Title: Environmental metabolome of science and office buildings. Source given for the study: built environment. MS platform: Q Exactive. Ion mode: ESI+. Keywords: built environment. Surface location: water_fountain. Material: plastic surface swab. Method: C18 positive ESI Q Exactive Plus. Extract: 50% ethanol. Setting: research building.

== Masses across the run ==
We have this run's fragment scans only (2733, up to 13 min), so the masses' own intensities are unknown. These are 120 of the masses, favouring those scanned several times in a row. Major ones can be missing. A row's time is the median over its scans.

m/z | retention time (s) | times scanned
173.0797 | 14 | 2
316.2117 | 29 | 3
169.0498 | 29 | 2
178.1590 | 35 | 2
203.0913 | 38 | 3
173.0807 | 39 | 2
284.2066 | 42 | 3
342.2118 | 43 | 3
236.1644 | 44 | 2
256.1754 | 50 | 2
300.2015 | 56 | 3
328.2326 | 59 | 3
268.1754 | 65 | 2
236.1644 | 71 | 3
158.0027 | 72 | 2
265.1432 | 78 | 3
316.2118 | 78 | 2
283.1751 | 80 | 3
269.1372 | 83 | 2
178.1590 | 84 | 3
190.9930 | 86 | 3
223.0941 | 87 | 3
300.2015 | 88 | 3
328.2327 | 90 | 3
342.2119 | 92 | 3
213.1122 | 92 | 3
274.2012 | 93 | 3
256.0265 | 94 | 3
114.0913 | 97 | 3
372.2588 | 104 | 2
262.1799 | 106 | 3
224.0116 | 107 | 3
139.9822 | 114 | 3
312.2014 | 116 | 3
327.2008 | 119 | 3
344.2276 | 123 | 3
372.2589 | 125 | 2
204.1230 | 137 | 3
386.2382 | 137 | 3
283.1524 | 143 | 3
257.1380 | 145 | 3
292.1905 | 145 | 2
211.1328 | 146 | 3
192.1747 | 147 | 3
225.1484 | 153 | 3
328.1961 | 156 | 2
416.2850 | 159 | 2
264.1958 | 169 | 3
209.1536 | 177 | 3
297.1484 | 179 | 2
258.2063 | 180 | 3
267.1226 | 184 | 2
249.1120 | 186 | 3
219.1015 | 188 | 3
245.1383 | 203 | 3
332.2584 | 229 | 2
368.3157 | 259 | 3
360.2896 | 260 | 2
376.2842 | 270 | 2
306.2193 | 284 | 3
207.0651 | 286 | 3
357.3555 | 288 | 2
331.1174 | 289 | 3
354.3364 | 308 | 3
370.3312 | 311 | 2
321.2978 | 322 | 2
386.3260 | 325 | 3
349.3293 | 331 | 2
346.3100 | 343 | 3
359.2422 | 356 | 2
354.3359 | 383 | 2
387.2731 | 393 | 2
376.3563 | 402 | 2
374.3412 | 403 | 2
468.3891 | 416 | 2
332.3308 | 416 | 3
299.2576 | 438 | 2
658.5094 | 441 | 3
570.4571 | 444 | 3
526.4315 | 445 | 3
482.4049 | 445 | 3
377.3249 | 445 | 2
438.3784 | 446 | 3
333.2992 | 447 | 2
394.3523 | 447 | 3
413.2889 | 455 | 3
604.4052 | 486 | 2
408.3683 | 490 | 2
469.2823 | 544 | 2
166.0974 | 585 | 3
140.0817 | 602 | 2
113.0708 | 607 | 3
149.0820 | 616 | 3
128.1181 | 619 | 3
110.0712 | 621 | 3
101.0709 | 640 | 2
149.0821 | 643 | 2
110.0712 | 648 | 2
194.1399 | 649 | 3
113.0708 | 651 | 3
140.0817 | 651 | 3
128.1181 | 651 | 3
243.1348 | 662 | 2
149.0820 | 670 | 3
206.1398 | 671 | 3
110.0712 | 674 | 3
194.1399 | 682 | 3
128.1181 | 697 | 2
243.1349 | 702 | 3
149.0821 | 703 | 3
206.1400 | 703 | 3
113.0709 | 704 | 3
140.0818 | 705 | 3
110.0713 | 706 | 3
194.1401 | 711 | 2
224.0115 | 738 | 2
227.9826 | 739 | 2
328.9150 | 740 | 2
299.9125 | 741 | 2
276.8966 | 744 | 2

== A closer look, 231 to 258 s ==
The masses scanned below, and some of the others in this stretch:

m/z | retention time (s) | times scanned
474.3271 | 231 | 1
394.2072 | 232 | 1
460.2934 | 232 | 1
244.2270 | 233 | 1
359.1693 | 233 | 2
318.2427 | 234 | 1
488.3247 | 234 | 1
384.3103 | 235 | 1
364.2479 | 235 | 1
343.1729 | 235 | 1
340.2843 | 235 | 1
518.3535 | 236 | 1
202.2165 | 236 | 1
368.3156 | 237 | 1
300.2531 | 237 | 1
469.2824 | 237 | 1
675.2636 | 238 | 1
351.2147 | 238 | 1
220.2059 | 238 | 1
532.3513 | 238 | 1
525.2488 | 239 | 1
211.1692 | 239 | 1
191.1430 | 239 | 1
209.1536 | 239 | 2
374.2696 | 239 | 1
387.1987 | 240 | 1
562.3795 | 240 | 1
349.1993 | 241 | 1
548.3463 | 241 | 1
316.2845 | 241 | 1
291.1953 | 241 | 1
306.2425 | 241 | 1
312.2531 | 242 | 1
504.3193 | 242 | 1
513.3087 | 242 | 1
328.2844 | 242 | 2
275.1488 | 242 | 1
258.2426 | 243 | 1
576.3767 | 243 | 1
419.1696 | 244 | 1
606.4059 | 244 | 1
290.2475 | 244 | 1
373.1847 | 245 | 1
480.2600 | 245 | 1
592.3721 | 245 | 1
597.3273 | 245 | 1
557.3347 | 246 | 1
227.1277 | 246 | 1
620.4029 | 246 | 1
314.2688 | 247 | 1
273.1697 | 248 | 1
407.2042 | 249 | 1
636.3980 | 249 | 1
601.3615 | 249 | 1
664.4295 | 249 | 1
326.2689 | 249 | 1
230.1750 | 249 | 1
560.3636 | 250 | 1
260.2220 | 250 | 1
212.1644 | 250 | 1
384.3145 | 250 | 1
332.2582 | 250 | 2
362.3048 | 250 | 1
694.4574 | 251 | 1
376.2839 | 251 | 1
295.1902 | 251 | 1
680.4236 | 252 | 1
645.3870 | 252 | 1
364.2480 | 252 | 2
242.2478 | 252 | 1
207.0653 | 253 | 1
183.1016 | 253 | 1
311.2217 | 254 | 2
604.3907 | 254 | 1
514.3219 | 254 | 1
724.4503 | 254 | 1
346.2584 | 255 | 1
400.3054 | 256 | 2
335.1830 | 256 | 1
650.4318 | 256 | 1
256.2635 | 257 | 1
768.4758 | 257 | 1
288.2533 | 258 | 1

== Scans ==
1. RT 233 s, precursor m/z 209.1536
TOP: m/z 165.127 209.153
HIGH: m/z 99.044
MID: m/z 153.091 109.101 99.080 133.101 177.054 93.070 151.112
Ion formula C13H21O2+; adduct and structure open.
Peaks:
  209.153 C13H21O2+ (precursor)
  165.127 C11H17O+ loss of C2H4O
  153.091 C9H13O2+ loss of C4H8
  151.112 C10H15O+ loss of C3H6O
  133.101 C10H13+ loss of C3H8O2
  109.101 C8H13+ loss of C5H8O2
  99.080 C6H11O+ loss of C7H10O
  99.044 C5H7O2+ loss of C8H14
  93.070 C7H9+ loss of C6H12O2

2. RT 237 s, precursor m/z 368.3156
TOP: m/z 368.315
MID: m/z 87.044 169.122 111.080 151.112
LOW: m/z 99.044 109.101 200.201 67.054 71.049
Tentative composition C22H42NO3+.
Peaks:
  368.315 C22H42NO3+ (precursor)
  200.201 C12H26NO+ loss of C10H16O2
  169.122 C10H17O2+ loss of C12H25NO
  151.112 C10H15O+
  111.080 C7H11O+
  109.101 C8H13+
  99.044 C5H7O2+
  87.044 C4H7O2+
  71.049 C4H7O+
  67.054 C5H7+

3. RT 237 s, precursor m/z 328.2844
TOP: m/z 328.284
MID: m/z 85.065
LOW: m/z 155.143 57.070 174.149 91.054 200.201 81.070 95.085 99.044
Ion formula C19H38NO3+; adduct and structure open. Likely class: Fatty Acyls.
Peaks:
  328.284 C19H38NO3+ (precursor)
  200.201 C12H26NO+ loss of C7H12O2
  174.149 C9H20NO2+ loss of C10H18O
  155.143 C10H19O+ loss of C9H19NO2
  99.044 C5H7O2+
  95.085 C7H11+
  91.054 C7H7+
  85.065 C5H9O+
  81.070 C6H9+
  57.070 C4H9+

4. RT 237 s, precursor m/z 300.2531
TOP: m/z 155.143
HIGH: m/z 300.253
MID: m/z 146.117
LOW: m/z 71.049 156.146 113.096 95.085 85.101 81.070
Ion formula C17H34NO3+; adduct and structure open.
Peaks:
  300.253 C17H34NO3+ (precursor)
  155.143 C10H19O+ loss of C7H15NO2
  146.117 C7H16NO2+ loss of C10H18O
  113.096 C7H13O+ loss of C10H21NO2
  95.085 C7H11+
  71.049 C4H7O+

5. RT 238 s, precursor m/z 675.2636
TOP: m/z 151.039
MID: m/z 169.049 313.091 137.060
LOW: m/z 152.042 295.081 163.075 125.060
Tentatively COc1cc(CC(CO)C(CO)Cc2ccc(OC3OC(COC(=O)c4ccc(O)c(OC)c4)C(O)C(O)C3O)c(OC)c2)ccc1O or a related isomer (C34H42O14, [M+H]+).
Chance of each structure for C34H42O14 [M+H]+:
  COc1cc(CC(CO)C(CO)Cc2ccc(OC3OC(COC(=O)c4ccc(O)c(OC)c4)C(O)C(O)C3O)c(OC)c2)ccc1O: 0.41
  other: 0.59
Peaks:
  313.091 C14H17O8+
  295.081 C14H15O7+
  169.049 C8H9O4+
  163.075 C10H11O2+
  151.039 C8H7O3+
  137.060 C8H9O2+

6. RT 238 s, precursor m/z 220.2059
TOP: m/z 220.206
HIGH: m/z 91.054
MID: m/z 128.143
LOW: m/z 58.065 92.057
Ion formula C15H26N+; adduct and structure open.
Peaks:
  220.206 C15H26N+ (precursor)
  128.143 C8H18N+ loss of C7H8
  91.054 C7H7+ loss of C8H19N
  58.065 C3H8N+ loss of C12H18

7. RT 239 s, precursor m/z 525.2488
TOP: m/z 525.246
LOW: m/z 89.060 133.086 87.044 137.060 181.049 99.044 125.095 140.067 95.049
By mass alone: 137.060 C8H9O2+, 133.086 C6H13O3+, 99.044 C5H7O2+, 95.049 C6H7O+, 89.060 C4H9O2+, 87.044 C4H7O2+. Commonly read as 133.086 (polyethylene glycol unit), 89.060 (polyethylene glycol unit), though other structures fit.

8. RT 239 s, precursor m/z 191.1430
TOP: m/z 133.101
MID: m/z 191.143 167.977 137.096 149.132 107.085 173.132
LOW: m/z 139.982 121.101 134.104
Ion formula C13H19O+; adduct and structure open.
Chance of each structure:
  CC1=CC(=O)CC(C)(C)C1C=CC(C)O as [M+H-H2O]+: 0.04
  4-(2,6,6-Trimethylcyclohexa-1,3-dienyl)but-3-en-2-one, CC(=O)C=CC1=C(C)C=CCC1(C)C as [M+H]+: 0.04
  CC(=O)C=CC1C(C)=CCC(O)C1(C)C as [M+H-H2O]+: 0.04
  Megastigmatrienone, C=CC=CC1C(C)=CC(=O)CC1(C)C as [M+H]+: 0.03
  other: 0.85
Peaks:
  191.143 C13H19O+ (precursor)
  173.132 C13H17+ loss of H2O
  149.132 C11H17+ loss of C2H2O
  137.096 C9H13O+ loss of C4H6
  133.101 C10H13+ loss of C3H6O
  121.101 C9H13+ loss of C4H6O
  107.085 C8H11+ loss of C5H8O

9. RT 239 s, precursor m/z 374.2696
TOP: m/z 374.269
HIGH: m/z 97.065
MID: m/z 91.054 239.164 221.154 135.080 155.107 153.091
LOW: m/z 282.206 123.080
Ranked ion formulas (unconfirmed): C23H36NO3+ 0.69. If right, neutral C23H35NO3, [M+H]+. If C23H36NO3+: fragment formulas: 282.206 C16H28NO3+, 239.164 C14H23O3+, 221.154 C14H21O2+, 155.107 C9H15O2+, 153.091 C9H13O2+, 135.080 C9H11O+, 123.080 C8H11O+, 97.065 C6H9O+, 91.054 C7H7+.

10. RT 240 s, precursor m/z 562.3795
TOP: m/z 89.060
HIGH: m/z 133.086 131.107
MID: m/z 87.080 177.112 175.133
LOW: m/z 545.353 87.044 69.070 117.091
C25H56NO12+; most likely C25H52O12 as [M+NH4]+. No structure assigned.
Chance of each structure for C25H52O12 [M+NH4]+:
  CCCOCCOCCOCCOCCOCCOCCOCCOCCOCCOCCOCCO: 0.43
  CC(C)OCCOCCOCCOCCOCCOCCOCCOCCOCCOCCOCCO: 0.24
  other: 0.33
Peaks:
  545.353 C25H53O12+ loss of NH3
  177.112 C8H17O4+
  175.133 C9H19O3+
  133.086 C6H13O3+
  131.107 C7H15O2+
  117.091 C6H13O2+
  89.060 C4H9O2+
  87.080 C5H11O+
  87.044 C4H7O2+
  69.070 C5H9+

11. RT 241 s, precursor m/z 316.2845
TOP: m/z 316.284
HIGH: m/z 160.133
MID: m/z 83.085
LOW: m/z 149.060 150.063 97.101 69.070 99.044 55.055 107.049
Tentative composition C18H38NO3+.
Peaks:
  316.284 C18H38NO3+ (precursor)
  160.133 C8H18NO2+ loss of C10H20O
  107.049 C7H7O+
  99.044 C5H7O2+
  97.101 C7H13+
  83.085 C6H11+
  69.070 C5H9+
  55.055 C4H7+

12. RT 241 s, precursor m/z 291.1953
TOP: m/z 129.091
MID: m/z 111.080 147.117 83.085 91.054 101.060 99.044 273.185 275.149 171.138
Ion formula C18H27O3+; adduct and structure open.
Peaks:
  273.185 C18H25O2+ loss of H2O
  171.138 C10H19O2+ loss of C8H8O
  147.117 C11H15+ loss of C7H12O3
  129.091 C7H13O2+ loss of C11H14O
  111.080 C7H11O+ loss of C11H16O2
  101.060 C5H9O2+ loss of C13H18O
  99.044 C5H7O2+ loss of C13H20O
  91.054 C7H7+
  83.085 C6H11+

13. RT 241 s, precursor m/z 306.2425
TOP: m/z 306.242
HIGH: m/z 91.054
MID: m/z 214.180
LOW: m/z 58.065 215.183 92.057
Ion formula C19H32NO2+; adduct and structure open. Likely class: Benzene and substituted derivatives.
Peaks:
  306.242 C19H32NO2+ (precursor)
  214.180 C12H24NO2+ loss of C7H8
  91.054 C7H7+
  58.065 C3H8N+

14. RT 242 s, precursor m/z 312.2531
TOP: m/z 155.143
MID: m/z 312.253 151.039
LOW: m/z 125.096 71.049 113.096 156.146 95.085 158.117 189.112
Ion formula C18H34NO3+; adduct and structure open.
Peaks:
  312.253 C18H34NO3+ (precursor)
  158.117 C8H16NO2+ loss of C10H18O
  155.143 C10H19O+ loss of C8H15NO2
  125.096 C8H13O+ loss of C10H21NO2
  113.096 C7H13O+ loss of C11H21NO2
  95.085 C7H11+
  71.049 C4H7O+

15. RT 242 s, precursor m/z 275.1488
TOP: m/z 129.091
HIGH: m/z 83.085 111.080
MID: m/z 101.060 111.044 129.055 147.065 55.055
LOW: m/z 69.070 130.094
C13H23O6+; most likely C13H22O6 as [M+H]+. No structure assigned.
Peaks:
  147.065 C6H11O4+ loss of C7H12O2
  129.091 C7H13O2+ loss of C6H10O4
  129.055 C6H9O3+ loss of C7H14O3
  111.080 C7H11O+ loss of C6H12O5
  111.044 C6H7O2+ loss of C7H16O4
  101.060 C5H9O2+ loss of C8H14O4
  83.085 C6H11+ loss of C7H12O6
  69.070 C5H9+
  55.055 C4H7+

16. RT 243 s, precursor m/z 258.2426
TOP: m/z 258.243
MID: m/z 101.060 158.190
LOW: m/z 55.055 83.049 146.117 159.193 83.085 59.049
C15H32NO2+; most likely C15H32NO2 as [M]+. No structure assigned.
Chance of each structure for C15H32NO2 [M]+:
  CCCCCCCC[N+](C)(C)CCCCC(=O)O (in silico): 0.20
  other: 0.80
Peaks:
  258.243 C15H32NO2+ (precursor)
  158.190 C10H24N+ loss of C5H8O2
  146.117 C7H16NO2+ loss of C8H16
  101.060 C5H9O2+ loss of C10H23N
  83.085 C6H11+ loss of C9H21NO2
  83.049 C5H7O+
  59.049 C3H7O+ loss of C12H25NO
  55.055 C4H7+

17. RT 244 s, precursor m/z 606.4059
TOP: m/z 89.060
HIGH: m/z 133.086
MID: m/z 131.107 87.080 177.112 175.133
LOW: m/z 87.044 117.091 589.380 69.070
C27H60NO13+; most likely C27H56O13 as [M+NH4]+. No structure assigned. Likely class: Organooxygen compounds.
Chance of each structure for C27H56O13 [M+NH4]+:
  CCCOCCOCCOCCOCCOCCOCCOCCOCCOCCOCCOCCOCCO: 0.28
  CC(C)OCCOCCOCCOCCOCCOCCOCCOCCOCCOCCOCCOCCO: 0.24
  other: 0.48
Peaks:
  589.380 C27H57O13+ loss of NH3
  177.112 C8H17O4+
  175.133 C9H19O3+
  133.086 C6H13O3+
  131.107 C7H15O2+
  117.091 C6H13O2+
  89.060 C4H9O2+
  87.080 C5H11O+
  87.044 C4H7O2+
  69.070 C5H9+

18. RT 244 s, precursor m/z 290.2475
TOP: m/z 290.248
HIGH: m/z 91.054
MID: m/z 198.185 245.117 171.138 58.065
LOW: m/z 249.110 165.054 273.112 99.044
[M+H]+ of C19H31NO; best candidate, uncertain: Bencyclane, CN(C)CCCOC1(Cc2ccccc2)CCCCCC1.
Chance of each structure for C19H31NO [M+H]+:
  Bencyclane, CN(C)CCCOC1(Cc2ccccc2)CCCCCC1: 0.57
  other: 0.43
Peaks:
  290.248 C19H32NO+ (precursor)
  198.185 C12H24NO+ loss of C7H8
  91.054 C7H7+ loss of C12H25NO
  58.065 C3H8N+

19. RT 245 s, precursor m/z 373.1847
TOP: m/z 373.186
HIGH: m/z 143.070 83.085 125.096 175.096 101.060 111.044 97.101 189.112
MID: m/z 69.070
Tentative composition C18H29O8+. A better scan would help confirm this.
Peaks:
  373.186 C18H29O8+ (precursor)
  189.112 C9H17O4+ loss of C9H12O4
  175.096 C8H15O4+ loss of C10H14O4
  143.070 C7H11O3+
  125.096 C8H13O+
  111.044 C6H7O2+
  101.060 C5H9O2+
  97.101 C7H13+
  83.085 C6H11+
  69.070 C5H9+

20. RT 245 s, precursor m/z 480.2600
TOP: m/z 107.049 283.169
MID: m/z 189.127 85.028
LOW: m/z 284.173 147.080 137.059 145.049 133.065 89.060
[M+NH4]+ of C25H34O8. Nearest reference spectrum 2-[1,7-bis(4-hydroxyphenyl)heptan-3-yloxy]-6-(hydroxymethyl)oxane-3,4,5-triol, OCC1OC(OC(CCCCc2ccc(O)cc2)CCc2ccc(O)cc2)C(O)C(O)C1O; the fit is partial, so an isomer is as likely.
Peaks:
  283.169 C19H23O2+ loss of C6H15NO6
  189.127 C13H17O+
  147.080 C10H11O+
  145.049 C6H9O4+
  133.065 C9H9O+
  107.049 C7H7O+
  85.028 C4H5O2+

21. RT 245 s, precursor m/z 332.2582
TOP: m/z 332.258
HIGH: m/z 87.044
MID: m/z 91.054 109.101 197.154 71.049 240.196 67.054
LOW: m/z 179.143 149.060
Tentative composition C21H34NO2+.
Peaks:
  332.258 C21H34NO2+ (precursor)
  240.196 C14H26NO2+ loss of C7H8
  197.154 C12H21O2+ loss of C9H13N
  179.143 C12H19O+ loss of C9H15NO
  149.060 C9H9O2+ loss of C12H25N
  109.101 C8H13+
  91.054 C7H7+
  87.044 C4H7O2+
  71.049 C4H7O+
  67.054 C5H7+

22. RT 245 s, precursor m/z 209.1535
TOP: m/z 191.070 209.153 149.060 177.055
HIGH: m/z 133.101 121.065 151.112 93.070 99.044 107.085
Ion formula C13H21O2+; adduct and structure open.
Peaks:
  209.153 C13H21O2+ (precursor)
  151.112 C10H15O+ loss of C3H6O
  133.101 C10H13+ loss of C3H8O2
  121.065 C8H9O+ loss of C5H12O
  107.085 C8H11+ loss of C5H10O2
  99.044 C5H7O2+ loss of C8H14
  93.070 C7H9+ loss of C6H12O2

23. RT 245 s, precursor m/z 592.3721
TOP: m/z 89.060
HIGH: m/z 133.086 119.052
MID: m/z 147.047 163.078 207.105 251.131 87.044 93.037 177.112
By mass alone: 133.086 C6H13O3+, 89.060 C4H9O2+, 87.044 C4H7O2+. Commonly read as 133.086 (polyethylene glycol unit), 89.060 (polyethylene glycol unit), though other structures fit.

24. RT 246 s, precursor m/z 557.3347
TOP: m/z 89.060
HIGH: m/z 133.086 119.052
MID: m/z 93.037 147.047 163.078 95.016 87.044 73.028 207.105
Ranked ion formulas (unconfirmed): C26H53O10S+ 0.12. By mass alone: 133.086 C6H13O3+, 89.060 C4H9O2+, 87.044 C4H7O2+, 73.028 C3H5O2+. Commonly read as 133.086 (polyethylene glycol unit), 89.060 (polyethylene glycol unit), though other structures fit.

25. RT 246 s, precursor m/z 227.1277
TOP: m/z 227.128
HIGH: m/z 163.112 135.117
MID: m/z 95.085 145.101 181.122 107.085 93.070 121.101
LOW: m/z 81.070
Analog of Dodecanedioic acid (O=C(O)CCCCCCCCCCC(=O)O); mass difference -4.0313, -H4. 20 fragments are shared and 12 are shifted. Ion C12H19O4+, neutral C12H18O4. The link is tentative.
Peaks:
  227.128 C12H19O4+ (precursor)
  181.122 C11H17O2+ loss of CH2O2
  163.112 C11H15O+ loss of CH2O2 + H2O
  145.101 C11H13+
  135.117 C10H15+ loss of C2H4O4
  121.101 C9H13+ loss of C3H6O4
  107.085 C8H11+ loss of C4H8O4
  95.085 C7H11+ loss of C5H8O4
  93.070 C7H9+ loss of C5H10O4
  81.070 C6H9+ loss of C6H10O4

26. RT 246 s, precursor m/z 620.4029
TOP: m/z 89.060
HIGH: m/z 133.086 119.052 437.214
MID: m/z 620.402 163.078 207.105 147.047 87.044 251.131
Tentative composition C31H58NO11+. This spectrum alone may not be enough to confirm it.
Peaks:
  620.402 C31H58NO11+ (precursor)
  251.131 C17H17NO+•
  207.105 C15H13N+•
  133.086 C6H13O3+
  89.060 C4H9O2+
  87.044 C4H7O2+

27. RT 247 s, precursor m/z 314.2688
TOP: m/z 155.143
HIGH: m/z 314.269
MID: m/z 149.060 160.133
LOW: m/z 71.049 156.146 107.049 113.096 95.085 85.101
Ion formula C18H36NO3+; adduct and structure open.
Peaks:
  314.269 C18H36NO3+ (precursor)
  160.133 C8H18NO2+ loss of C10H18O
  155.143 C10H19O+ loss of C8H17NO2
  113.096 C7H13O+
  107.049 C7H7O+
  95.085 C7H11+
  85.101 C6H13+
  71.049 C4H7O+

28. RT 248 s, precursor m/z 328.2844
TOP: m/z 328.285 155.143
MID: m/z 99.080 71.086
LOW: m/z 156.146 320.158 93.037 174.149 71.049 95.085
Ion formula C19H38NO3+; adduct and structure open.
Peaks:
  328.285 C19H38NO3+ (precursor)
  174.149 C9H20NO2+ loss of C10H18O
  155.143 C10H19O+ loss of C9H19NO2
  99.080 C6H11O+
  95.085 C7H11+
  71.086 C5H11+
  71.049 C4H7O+

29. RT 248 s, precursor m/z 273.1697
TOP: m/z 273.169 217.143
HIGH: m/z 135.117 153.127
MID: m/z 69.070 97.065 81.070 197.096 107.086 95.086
C14H25O5+; most likely C14H24O5 as [M+H]+. No structure assigned.
Peaks:
  273.169 C14H25O5+ (precursor)
  217.143 C11H21O4+ loss of C3H4O
  153.127 C10H17O+ loss of C4H8O4
  135.117 C10H15+ loss of C4H10O5
  107.086 C8H11+ loss of C6H14O5
  97.065 C6H9O+ loss of C8H16O4
  95.086 C7H11+ loss of C7H14O5
  81.070 C6H9+ loss of C8H16O5
  69.070 C5H9+

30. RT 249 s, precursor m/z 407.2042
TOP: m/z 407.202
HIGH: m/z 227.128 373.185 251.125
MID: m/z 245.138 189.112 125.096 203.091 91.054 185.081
C20H32NaO7+; most likely C20H32O7 as [M+Na]+. No structure assigned. A better scan would help confirm this.
Peaks:
  407.202 C20H32NaO7+ (precursor)
  251.125 C12H20NaO4+ loss of C8H12O3
  245.138 C12H21O5+ loss of C8H11NaO2
  227.128 C12H19O4+ loss of C8H13NaO3
  203.091 C9H15O5+
  189.112 C9H17O4+
  185.081 C9H13O4+
  125.096 C8H13O+
  91.054 C7H7+

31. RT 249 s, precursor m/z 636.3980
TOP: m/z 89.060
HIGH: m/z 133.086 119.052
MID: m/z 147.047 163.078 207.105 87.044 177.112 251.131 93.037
By mass alone: 133.086 C6H13O3+, 89.060 C4H9O2+, 87.044 C4H7O2+. Commonly read as 133.086 (polyethylene glycol unit), 89.060 (polyethylene glycol unit), though other structures fit.

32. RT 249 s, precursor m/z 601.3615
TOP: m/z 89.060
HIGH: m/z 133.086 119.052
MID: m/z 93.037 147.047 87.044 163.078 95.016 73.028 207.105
Ranked ion formulas (unconfirmed): C28H57O11S+ 0.13. By mass alone: 133.086 C6H13O3+, 89.060 C4H9O2+, 87.044 C4H7O2+, 73.028 C3H5O2+. Commonly read as 133.086 (polyethylene glycol unit), 89.060 (polyethylene glycol unit), though other structures fit.

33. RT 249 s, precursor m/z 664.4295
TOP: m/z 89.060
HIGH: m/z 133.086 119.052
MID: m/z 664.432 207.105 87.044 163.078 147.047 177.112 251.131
Tentative composition C30H66NO12S+. This spectrum alone may not be enough to confirm it.
Chance of each structure for C30H62O12S [M+NH4]+:
  CCCCCCCCCCCCCCOCCOCCOCCOCCOCCOCCOCCOCCOS(=O)(=O)O: 0.42
  other: 0.58
Peaks:
  664.432 C30H66NO12S+ (precursor)
  251.131 C11H23O4S+
  207.105 C9H19O3S+
  177.112 C8H17O4+
  163.078 C7H15O2S+
  147.047 C6H11O2S+
  133.086 C6H13O3+
  119.052 C5H11OS+
  89.060 C4H9O2+
  87.044 C4H7O2+

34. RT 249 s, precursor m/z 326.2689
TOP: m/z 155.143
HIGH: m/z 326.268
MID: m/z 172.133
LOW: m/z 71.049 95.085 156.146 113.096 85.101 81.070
Ion formula C19H36NO3+; adduct and structure open.
Peaks:
  326.268 C19H36NO3+ (precursor)
  172.133 C9H18NO2+ loss of C10H18O
  155.143 C10H19O+ loss of C9H17NO2
  113.096 C7H13O+
  95.085 C7H11+
  71.049 C4H7O+

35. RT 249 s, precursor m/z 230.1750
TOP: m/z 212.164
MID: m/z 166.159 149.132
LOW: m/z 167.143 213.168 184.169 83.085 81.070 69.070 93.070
C12H24NO3+; most likely C12H23NO3 as [M+H]+. No structure assigned.
Chance of each structure for C12H23NO3 [M+H]+:
  12-amino-12-oxododecanoic acid, NC(=O)CCCCCCCCCCC(=O)O (in silico): 0.21
  other: 0.79
Peaks:
  212.164 C12H22NO2+ loss of H2O
  184.169 C11H22NO+ loss of CH2O2
  167.143 C11H19O+ loss of CH5NO2
  166.159 C11H20N+ loss of CH2O2 + H2O
  149.132 C11H17+
  83.085 C6H11+ loss of C6H13NO3
  81.070 C6H9+ loss of C6H15NO3

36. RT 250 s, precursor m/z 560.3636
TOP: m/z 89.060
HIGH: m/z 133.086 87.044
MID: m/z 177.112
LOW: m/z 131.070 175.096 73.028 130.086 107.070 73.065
C25H54NO12+; most likely C25H50O12 as [M+NH4]+. No structure assigned.
Chance of each structure for C25H50O12 [M+NH4]+:
  C=CCOCCOCCOCCOCCOCCOCCOCCOCCOCCOCCOCCO: 0.44
  CC(C)(C)OC(=O)CCOCCOCCOCCOCCOCCOCCOCCOCCOCCO: 0.05
  C=C(C)OCCOCCOCCOCCOCCOCCOCCOCCOCCOCCOCCO (in silico): 0.03
  other: 0.48
Peaks:
  177.112 C8H17O4+
  175.096 C8H15O4+
  133.086 C6H13O3+
  131.070 C6H11O3+
  89.060 C4H9O2+
  87.044 C4H7O2+
  73.028 C3H5O2+

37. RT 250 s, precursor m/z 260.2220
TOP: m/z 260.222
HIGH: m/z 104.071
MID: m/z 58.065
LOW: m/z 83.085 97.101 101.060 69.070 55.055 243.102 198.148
Ion formula C14H30NO3+; adduct and structure open. Likely class: Carboxylic acids and derivatives.
Peaks:
  260.222 C14H30NO3+ (precursor)
  104.071 C4H10NO2+ loss of C10H20O
  101.060 C5H9O2+ loss of C9H21NO
  97.101 C7H13+ loss of C7H17NO3
  83.085 C6H11+ loss of C8H19NO3
  69.070 C5H9+ loss of C9H21NO3
  58.065 C3H8N+
  55.055 C4H7+

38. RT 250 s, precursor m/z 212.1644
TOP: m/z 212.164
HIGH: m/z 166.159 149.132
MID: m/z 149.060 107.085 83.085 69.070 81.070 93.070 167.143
Comes out with scan 35, and the two masses fit one molecule, C12H23NO3, as [M+H]+ there and [M+H-H2O]+ here. So this ion is probably C12H22NO2+.
Peaks:
  212.164 C12H22NO2+ (precursor)
  167.143 C11H19O+ loss of CH3NO
  166.159 C11H20N+ loss of CH2O2
  149.132 C11H17+ loss of CH5NO2
  107.085 C8H11+ loss of C4H11NO2
  93.070 C7H9+ loss of C5H13NO2
  83.085 C6H11+ loss of C6H11NO2
  81.070 C6H9+ loss of C6H13NO2
  69.070 C5H9+ loss of C7H13NO2

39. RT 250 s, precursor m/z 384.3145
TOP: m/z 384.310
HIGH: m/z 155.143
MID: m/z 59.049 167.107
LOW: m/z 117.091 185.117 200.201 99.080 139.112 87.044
By mass alone: 155.143 C10H19O+, 139.112 C9H15O+, 117.091 C6H13O2+, 99.080 C6H11O+, 87.044 C4H7O2+, 59.049 C3H7O+.

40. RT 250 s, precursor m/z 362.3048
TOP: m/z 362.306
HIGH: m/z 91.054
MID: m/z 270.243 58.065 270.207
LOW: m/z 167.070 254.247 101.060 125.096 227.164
C23H40NO2+; most likely C23H40NO2 as [M]+. No structure assigned.
Chance of each structure for C23H40NO2 [M]+:
  C[N+](C)(CCCCCCCCCCCCCC(=O)O)Cc1ccccc1: 0.11
  other: 0.89
Peaks:
  362.306 C23H40NO2+ (precursor)
  270.243 C16H32NO2+ loss of C7H8
  254.247 C16H32NO+ loss of C7H8O
  125.096 C8H13O+
  101.060 C5H9O2+
  91.054 C7H7+
  58.065 C3H8N+

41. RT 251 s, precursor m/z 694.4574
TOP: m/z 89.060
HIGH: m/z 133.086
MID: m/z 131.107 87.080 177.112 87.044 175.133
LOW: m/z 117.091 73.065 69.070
Tentative composition C31H68NO15+.
Chance of each structure for C31H64O15 [M+NH4]+:
  CCCOCCOCCOCCOCCOCCOCCOCCOCCOCCOCCOCCOCCOCCOCCO: 0.26
  other: 0.74
Peaks:
  177.112 C8H17O4+
  175.133 C9H19O3+
  133.086 C6H13O3+
  131.107 C7H15O2+
  117.091 C6H13O2+
  89.060 C4H9O2+
  87.080 C5H11O+
  87.044 C4H7O2+
  73.065 C4H9O+
  69.070 C5H9+

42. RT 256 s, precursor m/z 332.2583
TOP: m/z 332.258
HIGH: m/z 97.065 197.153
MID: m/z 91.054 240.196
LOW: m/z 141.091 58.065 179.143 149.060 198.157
Ion formula C21H34NO2+; adduct and structure open.
Peaks:
  332.258 C21H34NO2+ (precursor)
  240.196 C14H26NO2+ loss of C7H8
  197.153 C12H21O2+ loss of C9H13N
  179.143 C12H19O+ loss of C9H15NO
  149.060 C9H9O2+ loss of C12H25N
  141.091 C8H13O2+ loss of C13H21N
  97.065 C6H9O+
  91.054 C7H7+
  58.065 C3H8N+

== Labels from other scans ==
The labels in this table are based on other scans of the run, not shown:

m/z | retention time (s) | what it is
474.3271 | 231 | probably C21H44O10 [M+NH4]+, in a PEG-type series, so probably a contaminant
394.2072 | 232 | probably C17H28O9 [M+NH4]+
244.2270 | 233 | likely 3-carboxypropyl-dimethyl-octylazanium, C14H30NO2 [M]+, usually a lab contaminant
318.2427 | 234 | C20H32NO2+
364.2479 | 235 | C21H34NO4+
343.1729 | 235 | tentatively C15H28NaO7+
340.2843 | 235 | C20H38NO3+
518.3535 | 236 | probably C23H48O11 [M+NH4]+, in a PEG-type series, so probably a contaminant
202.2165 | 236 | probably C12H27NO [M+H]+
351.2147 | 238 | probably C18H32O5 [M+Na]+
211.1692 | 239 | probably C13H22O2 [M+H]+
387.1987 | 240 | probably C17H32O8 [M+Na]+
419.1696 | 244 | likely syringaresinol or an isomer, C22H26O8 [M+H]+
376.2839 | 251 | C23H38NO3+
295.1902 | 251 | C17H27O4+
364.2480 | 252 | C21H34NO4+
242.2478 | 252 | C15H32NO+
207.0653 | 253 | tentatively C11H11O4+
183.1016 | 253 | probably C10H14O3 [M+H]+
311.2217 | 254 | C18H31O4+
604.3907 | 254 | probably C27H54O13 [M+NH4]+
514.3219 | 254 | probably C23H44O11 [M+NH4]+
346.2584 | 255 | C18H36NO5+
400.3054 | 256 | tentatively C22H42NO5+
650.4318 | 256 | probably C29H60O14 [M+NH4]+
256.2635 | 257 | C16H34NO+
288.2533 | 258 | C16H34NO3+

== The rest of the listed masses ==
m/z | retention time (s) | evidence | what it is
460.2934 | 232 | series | probably a PEG-type polymer or detergent, one of a series with steps of C2H4O
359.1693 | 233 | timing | probably [M+H-H2O]+ of the molecule that gives 394.2072 (C17H28O9)
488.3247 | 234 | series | probably a PEG-type polymer or detergent, one of a series with steps of C2H4O
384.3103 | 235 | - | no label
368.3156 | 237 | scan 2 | tentatively C22H42NO3+
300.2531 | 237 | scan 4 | C17H34NO3+
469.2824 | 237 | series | probably a PEG-type polymer or detergent, one of a series with steps of C2H4O
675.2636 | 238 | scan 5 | tentatively COc1cc(CC(CO)C(CO)Cc2ccc(OC3OC(COC(=O)c4ccc(O)c(OC)c4)C(O)C(O)C3O)c(OC)c2)ccc1O or an isomer, C34H42O14 [M+H]+
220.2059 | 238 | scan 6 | C15H26N+
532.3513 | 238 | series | probably a PEG-type polymer or detergent, one of a series with steps of C2H4O
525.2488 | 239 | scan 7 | no label
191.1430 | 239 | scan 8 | C13H19O+
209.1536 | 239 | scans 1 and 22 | C13H21O2+
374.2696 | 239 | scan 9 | no label
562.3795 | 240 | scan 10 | probably C25H52O12 [M+NH4]+, in a PEG-type series, so probably a contaminant
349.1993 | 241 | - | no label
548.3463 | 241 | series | probably a PEG-type polymer or detergent, one of a series with steps of C2H4O
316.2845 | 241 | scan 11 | tentatively C18H38NO3+
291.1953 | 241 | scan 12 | C18H27O3+
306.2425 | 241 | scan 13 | C19H32NO2+
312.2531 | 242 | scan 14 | C18H34NO3+
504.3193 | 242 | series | probably a PEG-type polymer or detergent, one of a series with steps of C2H4O
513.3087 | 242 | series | probably a PEG-type polymer or detergent, one of a series with steps of C2H4O
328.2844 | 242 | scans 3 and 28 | C19H38NO3+
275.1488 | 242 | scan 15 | probably C13H22O6 [M+H]+
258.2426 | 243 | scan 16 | probably C15H32NO2 [M]+
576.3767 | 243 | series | probably a PEG-type polymer or detergent, one of a series with steps of C2H4O
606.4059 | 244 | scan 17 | probably C27H56O13 [M+NH4]+
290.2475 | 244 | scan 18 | tentatively Bencyclane, C19H31NO [M+H]+
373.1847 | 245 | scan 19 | tentatively C18H29O8+
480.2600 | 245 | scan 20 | tentatively 2-[1,7-bis(4-hydroxyphenyl)heptan-3-yloxy]-6-(hydroxymethyl)oxane-3,4,5-triol or an isomer, C25H34O8 [M+NH4]+
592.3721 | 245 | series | probably a PEG-type polymer or detergent, one of a series with steps of C2H4O
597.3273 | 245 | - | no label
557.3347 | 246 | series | probably a PEG-type polymer or detergent, one of a series with steps of C2H4O
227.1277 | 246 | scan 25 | C12H19O4+
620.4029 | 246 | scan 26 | tentatively C31H58NO11+, in a PEG-type series, so probably a contaminant
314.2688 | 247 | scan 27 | C18H36NO3+
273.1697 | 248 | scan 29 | probably C14H24O5 [M+H]+
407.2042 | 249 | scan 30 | probably C20H32O7 [M+Na]+
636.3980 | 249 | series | probably a PEG-type polymer or detergent, one of a series with steps of C2H4O
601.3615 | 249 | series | probably a PEG-type polymer or detergent, one of a series with steps of C2H4O
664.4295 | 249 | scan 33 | tentatively C30H66NO12S+, in a PEG-type series, so probably a contaminant
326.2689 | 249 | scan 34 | C19H36NO3+
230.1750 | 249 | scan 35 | probably C12H23NO3 [M+H]+
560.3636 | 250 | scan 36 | probably C25H50O12 [M+NH4]+
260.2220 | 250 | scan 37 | C14H30NO3+
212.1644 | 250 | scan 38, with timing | probably [M+H-H2O]+ of the molecule that gives 230.1750 (C12H23NO3)
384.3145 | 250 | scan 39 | no label
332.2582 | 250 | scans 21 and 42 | tentatively C21H34NO2+
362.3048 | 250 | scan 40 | probably C23H40NO2 [M]+
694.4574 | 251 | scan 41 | tentatively C31H68NO15+
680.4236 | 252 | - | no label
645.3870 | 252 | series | probably a PEG-type polymer or detergent, one of a series with steps of C2H4O
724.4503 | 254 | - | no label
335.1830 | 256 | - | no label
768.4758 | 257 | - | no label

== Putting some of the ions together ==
- At 232 s, 2 masses probably come from one molecule, C17H28O9: 394.2072 [M+NH4]+ and 359.1693 [M+H-H2O]+.
- At 249 s, 2 masses probably come from one molecule, C12H23NO3: 230.1750 [M+H]+ and 212.1644 [M+H-H2O]+.